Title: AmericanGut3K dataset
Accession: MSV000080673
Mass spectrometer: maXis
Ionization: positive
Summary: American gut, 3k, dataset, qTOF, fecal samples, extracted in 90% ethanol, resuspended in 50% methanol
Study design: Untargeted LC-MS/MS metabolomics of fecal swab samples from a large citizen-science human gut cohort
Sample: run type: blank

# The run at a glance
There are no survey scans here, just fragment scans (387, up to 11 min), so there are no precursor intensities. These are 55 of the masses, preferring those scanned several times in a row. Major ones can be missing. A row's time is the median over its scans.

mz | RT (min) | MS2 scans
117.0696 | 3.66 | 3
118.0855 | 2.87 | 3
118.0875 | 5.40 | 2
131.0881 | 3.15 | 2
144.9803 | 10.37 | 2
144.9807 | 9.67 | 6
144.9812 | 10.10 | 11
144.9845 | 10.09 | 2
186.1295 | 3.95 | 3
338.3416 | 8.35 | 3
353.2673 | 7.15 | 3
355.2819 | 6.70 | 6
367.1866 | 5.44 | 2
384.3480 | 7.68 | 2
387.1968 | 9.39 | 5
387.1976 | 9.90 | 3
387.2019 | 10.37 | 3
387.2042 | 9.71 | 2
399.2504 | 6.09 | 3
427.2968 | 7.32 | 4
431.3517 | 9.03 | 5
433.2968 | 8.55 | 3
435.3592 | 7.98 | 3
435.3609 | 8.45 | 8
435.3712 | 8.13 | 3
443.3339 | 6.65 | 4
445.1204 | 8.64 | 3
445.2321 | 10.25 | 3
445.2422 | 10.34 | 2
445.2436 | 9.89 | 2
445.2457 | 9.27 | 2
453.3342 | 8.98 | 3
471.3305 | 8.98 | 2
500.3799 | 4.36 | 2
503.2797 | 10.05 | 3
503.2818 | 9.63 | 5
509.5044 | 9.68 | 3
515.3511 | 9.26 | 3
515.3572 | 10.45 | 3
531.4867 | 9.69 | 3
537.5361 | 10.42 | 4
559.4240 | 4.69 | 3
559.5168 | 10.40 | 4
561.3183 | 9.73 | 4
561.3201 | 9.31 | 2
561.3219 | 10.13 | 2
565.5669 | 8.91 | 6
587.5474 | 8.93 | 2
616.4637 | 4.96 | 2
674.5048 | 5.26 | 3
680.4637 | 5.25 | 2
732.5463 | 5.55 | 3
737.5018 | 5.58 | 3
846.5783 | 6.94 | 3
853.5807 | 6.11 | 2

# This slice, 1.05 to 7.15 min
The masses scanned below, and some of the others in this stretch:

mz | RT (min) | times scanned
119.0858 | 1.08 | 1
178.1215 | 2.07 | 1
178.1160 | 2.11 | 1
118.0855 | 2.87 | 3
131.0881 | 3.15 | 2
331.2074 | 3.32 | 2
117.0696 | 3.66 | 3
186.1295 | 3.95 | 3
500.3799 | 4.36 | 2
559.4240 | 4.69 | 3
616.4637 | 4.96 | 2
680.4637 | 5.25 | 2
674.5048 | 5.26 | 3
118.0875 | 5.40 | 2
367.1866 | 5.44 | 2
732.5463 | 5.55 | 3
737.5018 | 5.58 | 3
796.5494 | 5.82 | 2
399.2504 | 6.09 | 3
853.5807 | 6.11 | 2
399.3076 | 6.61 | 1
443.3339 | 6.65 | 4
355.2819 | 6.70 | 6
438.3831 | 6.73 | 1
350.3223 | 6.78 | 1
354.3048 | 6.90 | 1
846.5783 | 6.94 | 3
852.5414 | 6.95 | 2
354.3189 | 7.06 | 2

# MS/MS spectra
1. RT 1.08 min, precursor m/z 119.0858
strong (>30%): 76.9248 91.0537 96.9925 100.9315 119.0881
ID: Tentative composition C9H11+.

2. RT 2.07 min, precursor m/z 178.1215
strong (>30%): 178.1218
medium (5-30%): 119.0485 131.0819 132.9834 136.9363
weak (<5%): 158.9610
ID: Tentative composition C11H16NO+. This scan alone may not settle the call.

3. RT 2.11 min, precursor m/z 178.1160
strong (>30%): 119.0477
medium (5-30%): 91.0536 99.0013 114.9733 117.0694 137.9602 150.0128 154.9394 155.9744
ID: No annotation.

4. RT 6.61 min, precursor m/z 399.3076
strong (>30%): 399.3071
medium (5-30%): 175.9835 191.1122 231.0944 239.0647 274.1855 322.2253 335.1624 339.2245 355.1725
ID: Tentative composition C21H44NaO5+. Another ion of the same compound would help confirm this.

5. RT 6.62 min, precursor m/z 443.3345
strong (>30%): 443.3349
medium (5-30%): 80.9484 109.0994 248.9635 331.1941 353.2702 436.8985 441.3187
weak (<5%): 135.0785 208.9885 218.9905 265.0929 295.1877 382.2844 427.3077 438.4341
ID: Composition C23H48NaO6+; not identified further. Another ion of the same compound would help confirm this.

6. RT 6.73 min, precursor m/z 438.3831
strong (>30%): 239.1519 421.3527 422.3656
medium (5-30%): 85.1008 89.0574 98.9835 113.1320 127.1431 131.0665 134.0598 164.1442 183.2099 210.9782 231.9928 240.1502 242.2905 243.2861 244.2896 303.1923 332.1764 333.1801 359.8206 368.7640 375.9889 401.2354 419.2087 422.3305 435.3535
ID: By mass alone: 113.1320 C8H17+, 85.1008 C6H13+.

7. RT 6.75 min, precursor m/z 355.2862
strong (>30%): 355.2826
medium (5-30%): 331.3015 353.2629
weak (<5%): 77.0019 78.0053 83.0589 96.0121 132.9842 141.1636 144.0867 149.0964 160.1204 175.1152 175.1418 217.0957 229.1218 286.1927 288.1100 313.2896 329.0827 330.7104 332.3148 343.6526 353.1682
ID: Tentative composition C21H39O4+. This scan alone may not settle the call.

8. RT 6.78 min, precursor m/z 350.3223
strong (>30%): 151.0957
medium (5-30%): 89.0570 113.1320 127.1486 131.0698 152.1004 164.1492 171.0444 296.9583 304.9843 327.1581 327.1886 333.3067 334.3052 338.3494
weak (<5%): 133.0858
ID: By mass alone: 127.1486 C9H19+, 113.1320 C8H17+.

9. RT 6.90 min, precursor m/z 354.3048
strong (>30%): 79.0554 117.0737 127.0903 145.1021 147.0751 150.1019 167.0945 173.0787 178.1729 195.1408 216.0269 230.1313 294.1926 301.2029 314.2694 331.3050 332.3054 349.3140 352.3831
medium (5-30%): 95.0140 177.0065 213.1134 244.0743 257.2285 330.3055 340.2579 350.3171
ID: By mass alone: 150.1019 C8H12N3+, 147.0751 C5H11N2O3+.

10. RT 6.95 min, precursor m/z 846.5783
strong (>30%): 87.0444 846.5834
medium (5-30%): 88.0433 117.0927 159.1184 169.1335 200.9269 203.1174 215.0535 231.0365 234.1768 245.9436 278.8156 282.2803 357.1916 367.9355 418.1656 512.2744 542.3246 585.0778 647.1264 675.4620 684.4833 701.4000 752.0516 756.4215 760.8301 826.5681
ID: Mass differences fit HF to 826.5681. By mass alone: 169.1335 C9H17N2O+, 87.0444 C4H7O2+.

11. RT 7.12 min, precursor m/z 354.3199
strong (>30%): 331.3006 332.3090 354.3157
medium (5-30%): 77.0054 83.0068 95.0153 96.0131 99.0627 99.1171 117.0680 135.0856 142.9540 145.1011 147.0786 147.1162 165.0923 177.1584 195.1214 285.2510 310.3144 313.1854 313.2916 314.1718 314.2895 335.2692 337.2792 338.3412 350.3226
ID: By mass alone: 147.1162 C11H15+, 145.1011 C11H13+, 99.1171 C7H15+.

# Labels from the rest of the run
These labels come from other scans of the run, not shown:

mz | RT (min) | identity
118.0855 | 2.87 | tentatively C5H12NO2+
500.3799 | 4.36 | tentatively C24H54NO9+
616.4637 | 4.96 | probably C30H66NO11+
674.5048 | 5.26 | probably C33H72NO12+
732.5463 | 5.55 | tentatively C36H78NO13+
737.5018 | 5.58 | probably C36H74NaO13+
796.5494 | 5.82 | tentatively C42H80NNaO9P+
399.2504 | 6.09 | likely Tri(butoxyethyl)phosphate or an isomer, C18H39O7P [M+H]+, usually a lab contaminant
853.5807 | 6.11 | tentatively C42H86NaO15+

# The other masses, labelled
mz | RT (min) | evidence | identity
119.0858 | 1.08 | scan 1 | tentatively C9H11+
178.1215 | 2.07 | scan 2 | tentatively C11H16NO+
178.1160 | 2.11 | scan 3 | unknown
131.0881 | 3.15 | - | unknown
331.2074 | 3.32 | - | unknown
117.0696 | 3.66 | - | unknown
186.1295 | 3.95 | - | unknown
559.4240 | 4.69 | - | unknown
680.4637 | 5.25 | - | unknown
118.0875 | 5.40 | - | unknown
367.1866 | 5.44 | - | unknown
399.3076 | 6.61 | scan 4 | tentatively C21H44NaO5+
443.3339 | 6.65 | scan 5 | probably C23H48NaO6+
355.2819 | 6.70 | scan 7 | tentatively C21H39O4+
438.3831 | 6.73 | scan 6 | unknown
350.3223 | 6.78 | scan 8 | unknown
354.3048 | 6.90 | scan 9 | unknown
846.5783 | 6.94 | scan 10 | unknown
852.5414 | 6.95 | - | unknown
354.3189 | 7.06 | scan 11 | unknown